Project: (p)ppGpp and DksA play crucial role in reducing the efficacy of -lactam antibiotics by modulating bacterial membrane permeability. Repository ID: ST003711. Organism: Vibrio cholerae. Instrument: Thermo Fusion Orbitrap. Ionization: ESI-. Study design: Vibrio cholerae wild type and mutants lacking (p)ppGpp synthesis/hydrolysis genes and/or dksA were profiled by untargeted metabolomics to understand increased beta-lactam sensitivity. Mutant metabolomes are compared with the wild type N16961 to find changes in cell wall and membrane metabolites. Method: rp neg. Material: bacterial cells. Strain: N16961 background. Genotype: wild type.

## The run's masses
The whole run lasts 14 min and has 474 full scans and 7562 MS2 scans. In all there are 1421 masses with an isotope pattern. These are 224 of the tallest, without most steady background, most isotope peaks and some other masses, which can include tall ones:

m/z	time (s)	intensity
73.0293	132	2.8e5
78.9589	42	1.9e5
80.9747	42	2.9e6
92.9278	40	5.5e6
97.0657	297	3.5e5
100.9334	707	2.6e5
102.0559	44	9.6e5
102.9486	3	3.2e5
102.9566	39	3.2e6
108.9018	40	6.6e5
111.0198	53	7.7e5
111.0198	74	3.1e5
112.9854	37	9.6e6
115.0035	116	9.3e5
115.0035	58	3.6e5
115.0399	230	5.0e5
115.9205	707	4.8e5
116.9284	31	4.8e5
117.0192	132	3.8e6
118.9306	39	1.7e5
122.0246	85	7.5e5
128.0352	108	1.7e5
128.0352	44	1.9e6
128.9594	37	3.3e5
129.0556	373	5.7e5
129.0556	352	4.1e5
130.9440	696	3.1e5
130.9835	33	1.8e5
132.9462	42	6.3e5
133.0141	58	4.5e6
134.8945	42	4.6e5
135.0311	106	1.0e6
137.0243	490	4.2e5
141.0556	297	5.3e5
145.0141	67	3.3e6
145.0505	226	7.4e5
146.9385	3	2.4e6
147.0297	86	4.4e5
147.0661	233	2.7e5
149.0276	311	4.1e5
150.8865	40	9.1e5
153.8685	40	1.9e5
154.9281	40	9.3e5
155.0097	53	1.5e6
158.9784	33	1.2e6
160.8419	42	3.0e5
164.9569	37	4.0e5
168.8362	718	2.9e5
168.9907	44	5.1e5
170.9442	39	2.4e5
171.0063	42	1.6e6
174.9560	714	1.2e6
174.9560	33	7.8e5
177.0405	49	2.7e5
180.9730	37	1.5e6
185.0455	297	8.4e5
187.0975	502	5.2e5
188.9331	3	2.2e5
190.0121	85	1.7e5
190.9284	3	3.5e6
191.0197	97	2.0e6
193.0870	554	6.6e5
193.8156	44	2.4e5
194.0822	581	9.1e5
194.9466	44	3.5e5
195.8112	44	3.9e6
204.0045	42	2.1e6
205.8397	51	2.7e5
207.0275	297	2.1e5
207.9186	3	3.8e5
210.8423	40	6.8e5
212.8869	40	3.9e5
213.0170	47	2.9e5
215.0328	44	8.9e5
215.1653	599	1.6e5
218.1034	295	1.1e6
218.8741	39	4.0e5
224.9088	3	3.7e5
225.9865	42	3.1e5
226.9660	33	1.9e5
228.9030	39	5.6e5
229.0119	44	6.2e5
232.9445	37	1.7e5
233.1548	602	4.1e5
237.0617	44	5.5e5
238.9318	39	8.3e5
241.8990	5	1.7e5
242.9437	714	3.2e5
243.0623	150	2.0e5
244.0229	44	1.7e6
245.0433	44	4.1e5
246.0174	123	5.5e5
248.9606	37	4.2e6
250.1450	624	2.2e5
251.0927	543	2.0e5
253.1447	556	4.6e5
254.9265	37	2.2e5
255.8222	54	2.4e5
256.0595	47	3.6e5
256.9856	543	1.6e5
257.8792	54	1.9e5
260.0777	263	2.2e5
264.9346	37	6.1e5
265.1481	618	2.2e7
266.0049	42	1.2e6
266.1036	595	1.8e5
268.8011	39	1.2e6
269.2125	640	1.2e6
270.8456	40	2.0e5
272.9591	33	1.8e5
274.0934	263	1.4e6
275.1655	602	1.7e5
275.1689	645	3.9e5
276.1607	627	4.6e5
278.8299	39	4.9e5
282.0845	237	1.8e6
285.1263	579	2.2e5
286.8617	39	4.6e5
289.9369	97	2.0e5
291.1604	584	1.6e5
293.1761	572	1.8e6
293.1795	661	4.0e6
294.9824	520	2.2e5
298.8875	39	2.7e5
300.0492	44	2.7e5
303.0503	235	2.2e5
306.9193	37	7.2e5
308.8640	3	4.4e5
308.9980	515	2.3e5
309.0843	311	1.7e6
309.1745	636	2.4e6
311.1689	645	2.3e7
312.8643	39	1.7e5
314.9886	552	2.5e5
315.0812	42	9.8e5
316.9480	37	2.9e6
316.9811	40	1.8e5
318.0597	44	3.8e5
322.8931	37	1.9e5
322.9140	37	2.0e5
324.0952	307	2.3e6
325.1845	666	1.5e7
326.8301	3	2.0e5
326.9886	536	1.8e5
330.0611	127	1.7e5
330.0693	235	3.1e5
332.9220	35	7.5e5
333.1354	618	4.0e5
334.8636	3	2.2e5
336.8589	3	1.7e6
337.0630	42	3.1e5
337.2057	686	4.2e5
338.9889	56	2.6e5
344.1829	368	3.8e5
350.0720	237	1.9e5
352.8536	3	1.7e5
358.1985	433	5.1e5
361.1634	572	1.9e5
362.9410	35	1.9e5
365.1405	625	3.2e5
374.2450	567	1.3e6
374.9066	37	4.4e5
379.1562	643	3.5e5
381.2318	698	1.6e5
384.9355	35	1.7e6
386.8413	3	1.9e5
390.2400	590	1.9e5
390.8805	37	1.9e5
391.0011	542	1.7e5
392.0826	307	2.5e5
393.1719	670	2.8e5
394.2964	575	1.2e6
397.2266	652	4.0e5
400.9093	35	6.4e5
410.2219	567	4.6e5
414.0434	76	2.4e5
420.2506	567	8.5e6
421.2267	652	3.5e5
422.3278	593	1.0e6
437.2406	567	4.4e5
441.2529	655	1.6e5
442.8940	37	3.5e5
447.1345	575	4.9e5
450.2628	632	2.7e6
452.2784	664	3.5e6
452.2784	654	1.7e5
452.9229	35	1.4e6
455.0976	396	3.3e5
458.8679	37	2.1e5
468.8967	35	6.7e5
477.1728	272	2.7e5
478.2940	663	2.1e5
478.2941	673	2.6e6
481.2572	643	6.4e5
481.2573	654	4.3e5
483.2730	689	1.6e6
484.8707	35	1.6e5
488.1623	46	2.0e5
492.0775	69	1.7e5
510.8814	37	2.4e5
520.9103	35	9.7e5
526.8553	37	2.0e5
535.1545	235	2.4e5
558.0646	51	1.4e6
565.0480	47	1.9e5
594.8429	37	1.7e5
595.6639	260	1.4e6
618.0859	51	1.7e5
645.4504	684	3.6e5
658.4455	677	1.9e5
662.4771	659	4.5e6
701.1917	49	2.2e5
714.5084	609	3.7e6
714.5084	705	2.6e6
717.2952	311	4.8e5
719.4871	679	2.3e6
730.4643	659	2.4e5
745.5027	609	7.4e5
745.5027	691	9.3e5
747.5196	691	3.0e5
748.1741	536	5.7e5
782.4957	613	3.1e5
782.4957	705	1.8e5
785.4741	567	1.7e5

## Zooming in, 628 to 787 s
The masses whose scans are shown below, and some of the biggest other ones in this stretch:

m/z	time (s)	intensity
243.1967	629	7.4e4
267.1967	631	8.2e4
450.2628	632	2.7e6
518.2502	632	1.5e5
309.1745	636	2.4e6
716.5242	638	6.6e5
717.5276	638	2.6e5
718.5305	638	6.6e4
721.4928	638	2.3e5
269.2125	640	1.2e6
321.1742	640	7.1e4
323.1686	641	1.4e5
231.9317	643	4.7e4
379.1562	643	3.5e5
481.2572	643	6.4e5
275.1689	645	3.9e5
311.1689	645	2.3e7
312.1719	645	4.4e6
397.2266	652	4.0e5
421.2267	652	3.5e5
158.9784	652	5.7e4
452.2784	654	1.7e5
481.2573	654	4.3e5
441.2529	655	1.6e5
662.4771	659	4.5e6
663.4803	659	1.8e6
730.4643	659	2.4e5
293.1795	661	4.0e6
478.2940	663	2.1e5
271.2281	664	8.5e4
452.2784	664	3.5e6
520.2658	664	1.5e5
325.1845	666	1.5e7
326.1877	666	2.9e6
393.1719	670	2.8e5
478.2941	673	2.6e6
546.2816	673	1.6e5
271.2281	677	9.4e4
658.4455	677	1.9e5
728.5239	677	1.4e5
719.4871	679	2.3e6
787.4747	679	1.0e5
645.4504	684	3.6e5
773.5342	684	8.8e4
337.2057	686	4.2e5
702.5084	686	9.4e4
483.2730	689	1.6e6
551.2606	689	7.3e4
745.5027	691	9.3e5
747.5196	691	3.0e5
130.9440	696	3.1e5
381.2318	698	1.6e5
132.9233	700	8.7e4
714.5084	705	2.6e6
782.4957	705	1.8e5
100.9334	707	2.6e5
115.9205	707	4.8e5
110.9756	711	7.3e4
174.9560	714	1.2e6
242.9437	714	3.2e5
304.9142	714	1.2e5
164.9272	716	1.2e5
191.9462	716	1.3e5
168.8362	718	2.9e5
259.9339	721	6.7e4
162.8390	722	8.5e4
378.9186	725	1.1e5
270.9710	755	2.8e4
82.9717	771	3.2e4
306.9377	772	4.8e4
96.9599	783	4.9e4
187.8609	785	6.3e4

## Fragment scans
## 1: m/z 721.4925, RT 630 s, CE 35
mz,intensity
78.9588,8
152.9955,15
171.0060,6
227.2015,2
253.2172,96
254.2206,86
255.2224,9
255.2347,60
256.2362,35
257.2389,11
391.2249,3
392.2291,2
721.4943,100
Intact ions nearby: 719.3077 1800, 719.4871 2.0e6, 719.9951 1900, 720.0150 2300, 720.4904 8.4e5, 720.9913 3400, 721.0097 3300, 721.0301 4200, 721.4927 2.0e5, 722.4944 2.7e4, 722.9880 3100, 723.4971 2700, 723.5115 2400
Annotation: Tentative composition C38H72O10P-. The selected precursor is its M+2 isotope peak.

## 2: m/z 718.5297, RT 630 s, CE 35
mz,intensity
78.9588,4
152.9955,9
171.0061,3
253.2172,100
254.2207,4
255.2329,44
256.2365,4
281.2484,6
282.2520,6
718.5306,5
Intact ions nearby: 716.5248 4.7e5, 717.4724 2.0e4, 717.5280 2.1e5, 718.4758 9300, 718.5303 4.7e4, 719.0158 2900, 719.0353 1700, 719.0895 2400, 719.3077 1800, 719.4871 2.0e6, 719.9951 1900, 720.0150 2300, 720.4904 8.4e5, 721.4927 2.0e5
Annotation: Probably PE 34:1, C39H76NO8P, as [M-H]-. The selected precursor is its M+2 isotope peak. Confidence 0.78.

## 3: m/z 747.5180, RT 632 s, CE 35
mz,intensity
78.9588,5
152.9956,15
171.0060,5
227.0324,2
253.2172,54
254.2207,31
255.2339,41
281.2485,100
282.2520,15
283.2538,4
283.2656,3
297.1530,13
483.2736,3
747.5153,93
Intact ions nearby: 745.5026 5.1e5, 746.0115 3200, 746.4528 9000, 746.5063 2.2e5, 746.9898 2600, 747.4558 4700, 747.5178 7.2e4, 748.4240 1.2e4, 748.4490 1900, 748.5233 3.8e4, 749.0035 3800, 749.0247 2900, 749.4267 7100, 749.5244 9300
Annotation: phosphatidylglycerol (or its isomer BMP); PG 16:0_18:1; C40H77O10P; [M-H]-.
Annotated peaks: 78.9588 O3P-; 152.9956 C3H6O5P-; 171.0060 C3H8O6P-; 253.2172 C16H29O2-; 281.2485 C18H33O2-; 747.5153 C40H76O10P- precursor

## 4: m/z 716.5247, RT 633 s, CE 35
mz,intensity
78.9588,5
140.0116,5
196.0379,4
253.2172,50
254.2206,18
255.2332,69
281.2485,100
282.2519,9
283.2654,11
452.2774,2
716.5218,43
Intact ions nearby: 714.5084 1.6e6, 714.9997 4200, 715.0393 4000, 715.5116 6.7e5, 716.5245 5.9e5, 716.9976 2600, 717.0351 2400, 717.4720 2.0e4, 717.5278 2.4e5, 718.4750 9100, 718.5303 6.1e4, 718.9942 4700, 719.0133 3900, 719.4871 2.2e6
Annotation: The fragments point to phosphatidylethanolamine: PE 16:0_18:1, C39H76NO8P, [M-H]-.
Annotated peaks: 78.9588 O3P-; 140.0116 C2H7NO4P-; 253.2172 C16H29O2-; 255.2332 C16H31O2-; 281.2485 C18H33O2-; 716.5218 C39H75NO8P- precursor

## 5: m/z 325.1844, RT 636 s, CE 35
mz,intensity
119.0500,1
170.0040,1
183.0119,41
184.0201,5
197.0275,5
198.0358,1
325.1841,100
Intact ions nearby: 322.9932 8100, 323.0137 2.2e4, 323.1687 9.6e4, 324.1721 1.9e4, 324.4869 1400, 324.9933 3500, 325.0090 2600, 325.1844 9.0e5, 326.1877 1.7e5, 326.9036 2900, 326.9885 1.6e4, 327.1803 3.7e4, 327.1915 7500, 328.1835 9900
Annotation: [M-H]- of C18H30O3S; a weak lead is 4-dodecan-6-ylbenzenesulfonic acid, CCCCCCC(CCCCC)c1ccc(S(=O)(=O)O)cc1 or something close to it. Confidence 0.52. Likely class: Benzene and substituted derivatives.
Annotated peaks: 183.0119 C8H7O3S- (C10H22 lost); 184.0201 C8H8O3S-•; 197.0275 C9H9O3S- (C9H20 lost); 325.1841 C18H29O3S- precursor

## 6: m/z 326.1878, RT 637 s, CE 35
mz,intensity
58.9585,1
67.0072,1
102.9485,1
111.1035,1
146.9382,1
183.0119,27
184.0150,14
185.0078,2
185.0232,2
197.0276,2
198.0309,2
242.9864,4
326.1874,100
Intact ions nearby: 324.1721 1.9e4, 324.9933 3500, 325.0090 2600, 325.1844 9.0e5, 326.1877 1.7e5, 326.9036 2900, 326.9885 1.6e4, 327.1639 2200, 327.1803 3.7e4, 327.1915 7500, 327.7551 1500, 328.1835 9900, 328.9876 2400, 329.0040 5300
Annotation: [M-H]- of C18H30O3S; a weak lead is 4-dodecan-6-ylbenzenesulfonic acid, CCCCCCC(CCCCC)c1ccc(S(=O)(=O)O)cc1 or something close to it. Confidence 0.51. Likely class: Benzene and substituted derivatives. The selected precursor is its M+1 isotope peak.

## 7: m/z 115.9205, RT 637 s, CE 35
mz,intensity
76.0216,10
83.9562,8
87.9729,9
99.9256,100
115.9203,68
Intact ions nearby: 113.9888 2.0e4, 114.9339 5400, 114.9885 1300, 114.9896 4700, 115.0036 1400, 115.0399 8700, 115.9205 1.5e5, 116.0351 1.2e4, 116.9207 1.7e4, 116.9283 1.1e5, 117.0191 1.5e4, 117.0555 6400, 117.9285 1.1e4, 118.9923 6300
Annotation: Likely inorganic or metal-containing ion. Confidence 0.65.

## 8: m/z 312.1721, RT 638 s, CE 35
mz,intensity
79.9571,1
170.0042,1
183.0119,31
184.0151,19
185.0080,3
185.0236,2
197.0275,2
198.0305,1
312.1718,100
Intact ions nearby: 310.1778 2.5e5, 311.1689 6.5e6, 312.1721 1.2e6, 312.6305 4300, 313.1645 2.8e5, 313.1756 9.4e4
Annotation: Ion C17H27O3S-, likely [M-H]- of C17H28O3S; structure open. Confidence 0.93. Likely class: Benzene and substituted derivatives. The selected precursor is its M+1 isotope peak.

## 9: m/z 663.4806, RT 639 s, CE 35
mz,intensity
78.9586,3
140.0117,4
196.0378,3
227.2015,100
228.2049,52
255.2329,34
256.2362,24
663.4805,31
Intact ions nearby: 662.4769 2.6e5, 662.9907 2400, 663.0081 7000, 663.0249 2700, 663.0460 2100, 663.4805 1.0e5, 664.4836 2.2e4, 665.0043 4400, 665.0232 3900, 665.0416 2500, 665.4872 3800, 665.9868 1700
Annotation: [M-H]- of PE 30:0, C35H70NO8P. The selected precursor is its M+1 isotope peak. Confidence 0.92.

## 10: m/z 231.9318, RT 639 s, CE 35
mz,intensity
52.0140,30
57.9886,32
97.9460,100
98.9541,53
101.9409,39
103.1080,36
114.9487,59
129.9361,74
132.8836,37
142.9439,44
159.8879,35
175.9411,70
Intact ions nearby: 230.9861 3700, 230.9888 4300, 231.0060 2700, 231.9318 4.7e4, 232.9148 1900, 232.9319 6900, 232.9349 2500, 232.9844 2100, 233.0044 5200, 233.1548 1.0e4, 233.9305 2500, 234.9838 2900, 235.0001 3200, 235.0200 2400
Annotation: Likely inorganic or metal-containing ion. Confidence 0.80.

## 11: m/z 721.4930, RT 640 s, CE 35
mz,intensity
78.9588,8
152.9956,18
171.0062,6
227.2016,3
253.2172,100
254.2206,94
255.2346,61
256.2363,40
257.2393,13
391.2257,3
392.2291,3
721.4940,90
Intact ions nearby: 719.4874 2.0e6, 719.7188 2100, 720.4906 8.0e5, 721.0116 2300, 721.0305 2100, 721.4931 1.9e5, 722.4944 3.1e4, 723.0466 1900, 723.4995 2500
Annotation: Ion formula C38H72O10P-; adduct and structure open. The selected precursor is its M+2 isotope peak.

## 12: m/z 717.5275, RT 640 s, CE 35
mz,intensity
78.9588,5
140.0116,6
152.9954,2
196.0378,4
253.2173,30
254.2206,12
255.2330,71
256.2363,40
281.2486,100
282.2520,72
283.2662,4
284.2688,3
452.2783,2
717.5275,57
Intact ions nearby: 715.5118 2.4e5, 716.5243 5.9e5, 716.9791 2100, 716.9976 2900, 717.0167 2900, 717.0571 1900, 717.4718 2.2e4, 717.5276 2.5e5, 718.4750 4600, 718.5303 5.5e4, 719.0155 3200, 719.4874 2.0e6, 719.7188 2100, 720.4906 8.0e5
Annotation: Tentatively the lipid PE 34:1 (C39H76NO8P, [M-H]-). The selected precursor is its M+1 isotope peak. Confidence 0.51.

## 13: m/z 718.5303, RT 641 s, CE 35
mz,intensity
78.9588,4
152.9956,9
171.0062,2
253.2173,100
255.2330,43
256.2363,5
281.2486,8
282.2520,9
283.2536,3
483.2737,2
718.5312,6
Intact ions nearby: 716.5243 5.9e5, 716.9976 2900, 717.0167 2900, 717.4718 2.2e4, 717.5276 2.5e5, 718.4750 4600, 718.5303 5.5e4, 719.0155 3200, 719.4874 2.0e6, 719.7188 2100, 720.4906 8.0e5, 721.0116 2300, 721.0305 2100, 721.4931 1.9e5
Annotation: [M-H]- of PE 34:1, C39H76NO8P. The selected precursor is its M+2 isotope peak. Confidence 0.91.

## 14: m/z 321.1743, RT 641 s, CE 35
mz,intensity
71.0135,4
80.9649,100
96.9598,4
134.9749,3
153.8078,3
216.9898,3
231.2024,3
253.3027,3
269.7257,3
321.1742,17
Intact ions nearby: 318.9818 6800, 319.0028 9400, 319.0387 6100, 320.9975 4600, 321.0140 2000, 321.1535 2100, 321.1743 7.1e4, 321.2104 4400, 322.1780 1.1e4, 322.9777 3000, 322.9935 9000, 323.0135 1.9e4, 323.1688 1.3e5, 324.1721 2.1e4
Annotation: Ion formula C15H29O5S-; adduct and structure open. Confidence 1.00. Likely class: Fatty Acyls.
Annotated peaks: 80.9649 HO3S-; 321.1742 C15H29O5S- precursor

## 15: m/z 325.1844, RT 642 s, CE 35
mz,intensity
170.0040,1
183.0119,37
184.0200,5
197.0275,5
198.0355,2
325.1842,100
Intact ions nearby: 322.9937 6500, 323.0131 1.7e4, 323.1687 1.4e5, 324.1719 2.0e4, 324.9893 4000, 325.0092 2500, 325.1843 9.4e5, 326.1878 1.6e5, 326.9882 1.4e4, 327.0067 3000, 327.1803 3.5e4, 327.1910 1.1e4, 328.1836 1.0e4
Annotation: [M-H]- of C18H30O3S; a weak lead is 4-dodecan-6-ylbenzenesulfonic acid, CCCCCCC(CCCCC)c1ccc(S(=O)(=O)O)cc1 or something close to it. Confidence 0.52. Likely class: Benzene and substituted derivatives.
Annotated peaks: 183.0119 C8H7O3S- (C10H22 lost); 184.0200 C8H8O3S-•; 197.0275 C9H9O3S- (C9H20 lost); 325.1842 C18H29O3S- precursor

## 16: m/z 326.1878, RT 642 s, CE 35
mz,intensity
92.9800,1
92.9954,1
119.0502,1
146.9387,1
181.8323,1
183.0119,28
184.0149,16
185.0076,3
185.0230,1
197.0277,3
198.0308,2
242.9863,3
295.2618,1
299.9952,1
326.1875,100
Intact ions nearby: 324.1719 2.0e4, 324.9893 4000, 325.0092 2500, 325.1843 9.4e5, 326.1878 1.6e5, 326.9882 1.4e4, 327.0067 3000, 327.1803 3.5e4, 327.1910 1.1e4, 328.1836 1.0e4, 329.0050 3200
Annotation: [M-H]- of C18H30O3S; a weak lead is 4-dodecan-6-ylbenzenesulfonic acid, CCCCCCC(CCCCC)c1ccc(S(=O)(=O)O)cc1 or something close to it. Confidence 0.51. Likely class: Benzene and substituted derivatives. The selected precursor is its M+1 isotope peak.

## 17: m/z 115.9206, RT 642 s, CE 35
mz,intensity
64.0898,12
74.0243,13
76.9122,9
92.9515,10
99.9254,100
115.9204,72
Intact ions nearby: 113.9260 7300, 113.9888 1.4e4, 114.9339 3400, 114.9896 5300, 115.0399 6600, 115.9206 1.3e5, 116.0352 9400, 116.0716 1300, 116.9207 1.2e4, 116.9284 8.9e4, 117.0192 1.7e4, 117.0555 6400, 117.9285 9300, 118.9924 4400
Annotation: Likely inorganic or metal-containing ion. Confidence 0.65.

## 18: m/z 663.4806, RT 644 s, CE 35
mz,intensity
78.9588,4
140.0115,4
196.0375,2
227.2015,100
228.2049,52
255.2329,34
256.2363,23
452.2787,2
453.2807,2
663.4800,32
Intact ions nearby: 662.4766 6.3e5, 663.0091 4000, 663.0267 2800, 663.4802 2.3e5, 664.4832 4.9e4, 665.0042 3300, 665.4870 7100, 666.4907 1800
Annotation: [M-H]- of PE 30:0, C35H70NO8P. The selected precursor is its M+1 isotope peak. Confidence 0.92.

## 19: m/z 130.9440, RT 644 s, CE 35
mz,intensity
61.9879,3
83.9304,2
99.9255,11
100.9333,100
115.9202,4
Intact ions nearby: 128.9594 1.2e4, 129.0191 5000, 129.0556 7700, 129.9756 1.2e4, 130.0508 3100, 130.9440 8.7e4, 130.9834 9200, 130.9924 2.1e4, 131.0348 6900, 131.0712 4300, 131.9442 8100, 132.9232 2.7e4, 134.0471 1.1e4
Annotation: Likely inorganic or metal-containing ion. Confidence 0.80.

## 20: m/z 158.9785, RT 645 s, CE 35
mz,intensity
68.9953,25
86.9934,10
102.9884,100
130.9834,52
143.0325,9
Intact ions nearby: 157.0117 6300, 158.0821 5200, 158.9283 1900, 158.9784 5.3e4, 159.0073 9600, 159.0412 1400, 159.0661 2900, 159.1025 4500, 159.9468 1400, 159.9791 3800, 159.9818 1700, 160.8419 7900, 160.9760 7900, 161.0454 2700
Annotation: Likely magnesium adduct ion: MgC3H3O6-. A better scan would help confirm this. Confidence 0.84.

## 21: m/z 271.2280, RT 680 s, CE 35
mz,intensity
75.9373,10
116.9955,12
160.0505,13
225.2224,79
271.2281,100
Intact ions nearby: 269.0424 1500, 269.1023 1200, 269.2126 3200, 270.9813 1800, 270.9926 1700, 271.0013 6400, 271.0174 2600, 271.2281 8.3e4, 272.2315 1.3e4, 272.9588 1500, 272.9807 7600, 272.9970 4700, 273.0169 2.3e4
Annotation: Ion formula C16H31O3-; adduct and structure open. Confidence 1.00.
Annotated peaks: 225.2224 C15H29O- (CH2O2 lost); 271.2281 C16H31O3- precursor

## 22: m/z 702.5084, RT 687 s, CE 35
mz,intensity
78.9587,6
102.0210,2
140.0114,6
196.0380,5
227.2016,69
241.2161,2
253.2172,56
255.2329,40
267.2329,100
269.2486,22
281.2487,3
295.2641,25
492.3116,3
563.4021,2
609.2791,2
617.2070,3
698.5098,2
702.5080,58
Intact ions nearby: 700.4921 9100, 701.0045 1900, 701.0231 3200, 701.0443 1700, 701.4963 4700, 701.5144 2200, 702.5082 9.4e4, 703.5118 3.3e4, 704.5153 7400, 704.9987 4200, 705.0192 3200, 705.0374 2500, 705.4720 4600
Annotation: [M-H]- of PE 33:1, C38H74NO8P (rule-based lipid annotation).
Annotated peaks: 78.9587 O3P-; 140.0114 C2H7NO4P-; 196.0380 C5H11NO5P-; 227.2016 C14H27O2-; 253.2172 C16H29O2-; 255.2329 C16H31O2-; 267.2329 C17H31O2-; 269.2486 C17H33O2-; 295.2641 C19H35O2-; 702.5080 C38H73NO8P- precursor

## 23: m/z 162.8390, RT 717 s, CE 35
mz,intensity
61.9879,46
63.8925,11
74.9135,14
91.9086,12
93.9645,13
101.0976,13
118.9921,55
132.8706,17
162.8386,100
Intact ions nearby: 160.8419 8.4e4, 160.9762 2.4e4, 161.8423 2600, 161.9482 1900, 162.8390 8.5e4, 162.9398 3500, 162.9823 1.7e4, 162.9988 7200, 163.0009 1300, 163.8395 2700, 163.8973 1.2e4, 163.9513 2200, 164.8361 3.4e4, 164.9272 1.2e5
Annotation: Likely inorganic or metal-containing ion. Confidence 0.65.

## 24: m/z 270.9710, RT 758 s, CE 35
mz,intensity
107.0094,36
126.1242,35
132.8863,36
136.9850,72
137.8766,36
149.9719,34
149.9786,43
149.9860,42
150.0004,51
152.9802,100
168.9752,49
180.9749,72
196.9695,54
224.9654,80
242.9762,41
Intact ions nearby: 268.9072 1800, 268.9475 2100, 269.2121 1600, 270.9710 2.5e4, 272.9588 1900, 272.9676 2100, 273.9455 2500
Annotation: Likely inorganic or metal-containing ion. Confidence 0.65.

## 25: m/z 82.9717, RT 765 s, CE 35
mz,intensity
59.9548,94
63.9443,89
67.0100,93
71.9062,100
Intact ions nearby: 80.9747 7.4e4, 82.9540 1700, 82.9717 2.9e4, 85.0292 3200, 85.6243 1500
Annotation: Likely inorganic or metal-containing ion. Confidence 0.65.

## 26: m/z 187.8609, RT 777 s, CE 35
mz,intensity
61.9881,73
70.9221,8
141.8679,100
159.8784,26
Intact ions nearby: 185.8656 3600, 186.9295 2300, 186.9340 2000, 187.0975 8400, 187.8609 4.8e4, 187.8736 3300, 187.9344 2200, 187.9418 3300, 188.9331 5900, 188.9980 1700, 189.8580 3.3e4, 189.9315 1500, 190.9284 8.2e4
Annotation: Likely inorganic or metal-containing ion. A better scan would help confirm this. Confidence 0.78.

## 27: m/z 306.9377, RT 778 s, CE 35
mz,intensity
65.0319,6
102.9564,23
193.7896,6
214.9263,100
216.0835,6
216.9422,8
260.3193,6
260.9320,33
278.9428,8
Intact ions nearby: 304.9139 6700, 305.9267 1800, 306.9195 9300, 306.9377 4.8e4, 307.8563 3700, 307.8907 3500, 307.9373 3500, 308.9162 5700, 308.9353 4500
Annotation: Likely inorganic or metal-containing ion. Confidence 0.80.

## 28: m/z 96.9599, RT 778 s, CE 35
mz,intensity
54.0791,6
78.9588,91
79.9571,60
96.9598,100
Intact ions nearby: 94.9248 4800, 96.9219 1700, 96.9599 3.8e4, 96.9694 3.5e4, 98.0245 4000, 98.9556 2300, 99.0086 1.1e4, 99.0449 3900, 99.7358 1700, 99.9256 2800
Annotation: Likely inorganic or metal-containing ion. A better scan would help confirm this. Confidence 0.78.

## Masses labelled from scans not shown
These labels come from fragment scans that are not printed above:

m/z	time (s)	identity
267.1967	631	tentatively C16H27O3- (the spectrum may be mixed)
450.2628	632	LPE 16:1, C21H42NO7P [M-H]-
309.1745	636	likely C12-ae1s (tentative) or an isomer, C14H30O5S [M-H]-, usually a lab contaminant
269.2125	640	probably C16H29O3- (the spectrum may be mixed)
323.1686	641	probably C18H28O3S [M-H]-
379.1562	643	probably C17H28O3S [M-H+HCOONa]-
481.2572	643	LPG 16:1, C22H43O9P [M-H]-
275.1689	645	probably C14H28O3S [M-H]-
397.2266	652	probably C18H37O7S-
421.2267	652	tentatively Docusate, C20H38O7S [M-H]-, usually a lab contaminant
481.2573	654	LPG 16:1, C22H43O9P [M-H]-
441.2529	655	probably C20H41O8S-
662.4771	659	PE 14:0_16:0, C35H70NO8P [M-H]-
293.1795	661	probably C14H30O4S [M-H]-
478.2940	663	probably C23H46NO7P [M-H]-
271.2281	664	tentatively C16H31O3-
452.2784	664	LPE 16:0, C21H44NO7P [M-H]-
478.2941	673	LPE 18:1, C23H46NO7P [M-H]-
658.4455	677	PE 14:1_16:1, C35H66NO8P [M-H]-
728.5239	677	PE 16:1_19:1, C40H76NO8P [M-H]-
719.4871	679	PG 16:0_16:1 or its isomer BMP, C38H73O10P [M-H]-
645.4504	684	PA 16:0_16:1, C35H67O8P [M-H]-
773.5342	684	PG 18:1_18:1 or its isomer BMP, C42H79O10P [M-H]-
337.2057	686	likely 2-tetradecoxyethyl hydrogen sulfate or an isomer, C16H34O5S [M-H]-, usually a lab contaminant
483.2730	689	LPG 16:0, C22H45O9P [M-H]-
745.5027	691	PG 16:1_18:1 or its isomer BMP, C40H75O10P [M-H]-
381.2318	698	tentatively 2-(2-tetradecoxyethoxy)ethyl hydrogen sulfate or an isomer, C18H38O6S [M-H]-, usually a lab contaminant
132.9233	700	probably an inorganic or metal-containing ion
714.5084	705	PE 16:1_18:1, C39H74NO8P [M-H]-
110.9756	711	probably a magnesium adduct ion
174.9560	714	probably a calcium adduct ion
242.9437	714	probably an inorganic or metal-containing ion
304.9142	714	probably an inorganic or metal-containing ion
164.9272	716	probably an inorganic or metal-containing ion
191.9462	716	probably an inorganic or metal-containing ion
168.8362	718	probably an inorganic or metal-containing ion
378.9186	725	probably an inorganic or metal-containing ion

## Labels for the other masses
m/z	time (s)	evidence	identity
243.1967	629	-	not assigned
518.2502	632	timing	probably [M-H+HCOONa]- of the molecule that gives 450.2628 (LPE 16:1)
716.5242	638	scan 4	PE 16:0_18:1, C39H76NO8P [M-H]-
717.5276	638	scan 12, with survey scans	probably an isotope peak of 716.5242
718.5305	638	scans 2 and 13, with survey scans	probably an isotope peak of 716.5242
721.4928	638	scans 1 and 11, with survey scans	probably an isotope peak of 719.4871
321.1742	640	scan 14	C15H29O5S-
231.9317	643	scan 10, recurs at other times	probably an inorganic or metal-containing ion (perhaps background, or a peak's tail)
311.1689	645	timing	probably [M-H]- of the molecule that gives 379.1562 (C17H28O3S)
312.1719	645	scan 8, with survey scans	probably an isotope peak of 311.1689
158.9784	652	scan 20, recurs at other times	probably a magnesium adduct ion (perhaps background, or a peak's tail)
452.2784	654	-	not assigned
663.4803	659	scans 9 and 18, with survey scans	probably an isotope peak of 662.4771
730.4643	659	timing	probably [M-H+HCOONa]- of the molecule that gives 662.4771 (PE 14:0_16:0)
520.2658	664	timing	probably [M-H+HCOONa]- of the molecule that gives 452.2784 (LPE 16:0)
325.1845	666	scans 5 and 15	tentatively 4-dodecan-6-ylbenzenesulfonic acid or an isomer, C18H30O3S [M-H]-, usually a lab contaminant
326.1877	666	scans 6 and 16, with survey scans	probably an isotope peak of 325.1845
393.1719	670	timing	probably [M-H+HCOONa]- of the molecule that gives 325.1845 (tentatively 4-dodecan-6-ylbenzenesulfonic acid or an isomer), usually a lab contaminant
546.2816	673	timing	probably [M-H+HCOONa]- of the molecule that gives 478.2941 (LPE 18:1)
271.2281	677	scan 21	C16H31O3-
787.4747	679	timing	probably [M-H+HCOONa]- of the molecule that gives 719.4871 (PG 16:0_16:1 or its isomer BMP)
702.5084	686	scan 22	PE 33:1, C38H74NO8P [M-H]-
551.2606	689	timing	probably [M-H+HCOONa]- of the molecule that gives 483.2730 (LPG 16:0)
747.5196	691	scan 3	PG 16:0_18:1 or its isomer BMP, C40H77O10P [M-H]-
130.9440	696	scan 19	probably an inorganic or metal-containing ion
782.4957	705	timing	probably [M-H+HCOONa]- of the molecule that gives 714.5084 (PE 16:1_18:1)
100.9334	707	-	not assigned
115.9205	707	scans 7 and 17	probably an inorganic or metal-containing ion
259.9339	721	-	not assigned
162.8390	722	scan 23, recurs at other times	probably an inorganic or metal-containing ion (perhaps background, or a peak's tail)
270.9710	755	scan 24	probably an inorganic or metal-containing ion
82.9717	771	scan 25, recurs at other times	probably an inorganic or metal-containing ion (perhaps background, or a peak's tail)
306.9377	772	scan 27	probably an inorganic or metal-containing ion
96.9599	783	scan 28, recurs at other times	probably an inorganic or metal-containing ion (perhaps background, or a peak's tail)
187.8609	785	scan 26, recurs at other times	probably an inorganic or metal-containing ion (perhaps background, or a peak's tail)

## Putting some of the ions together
- At 632 s, 2 masses probably come from one molecule, LPE 16:1 (C21H42NO7P): 450.2628 [M-H]- and 518.2502 [M-H+HCOONa]-.
- At 643 s, 2 masses probably come from one molecule, C17H28O3S: 379.1562 [M-H+HCOONa]- and 311.1689 [M-H]-.
- At 659 s, 2 masses probably come from one molecule, PE 14:0_16:0 (C35H70NO8P): 662.4771 [M-H]- and 730.4643 [M-H+HCOONa]-.
- At 664 s, 2 masses probably come from one molecule, LPE 16:0 (C21H44NO7P): 452.2784 [M-H]- and 520.2658 [M-H+HCOONa]-.
- At 666 s, 2 masses probably come from one molecule, tentatively 4-dodecan-6-ylbenzenesulfonic acid or an isomer (C18H30O3S), usually a lab contaminant: 325.1845 [M-H]- and 393.1719 [M-H+HCOONa]-.
- At 673 s, 2 masses probably come from one molecule, LPE 18:1 (C23H46NO7P): 478.2941 [M-H]- and 546.2816 [M-H+HCOONa]-.
- At 679 s, 2 masses probably come from one molecule, PG 16:0_16:1 or its isomer BMP (C38H73O10P): 719.4871 [M-H]- and 787.4747 [M-H+HCOONa]-.
- At 689 s, 2 masses probably come from one molecule, LPG 16:0 (C22H45O9P): 483.2730 [M-H]- and 551.2606 [M-H+HCOONa]-.
- At 705 s, 2 masses probably come from one molecule, PE 16:1_18:1 (C39H74NO8P): 714.5084 [M-H]- and 782.4957 [M-H+HCOONa]-.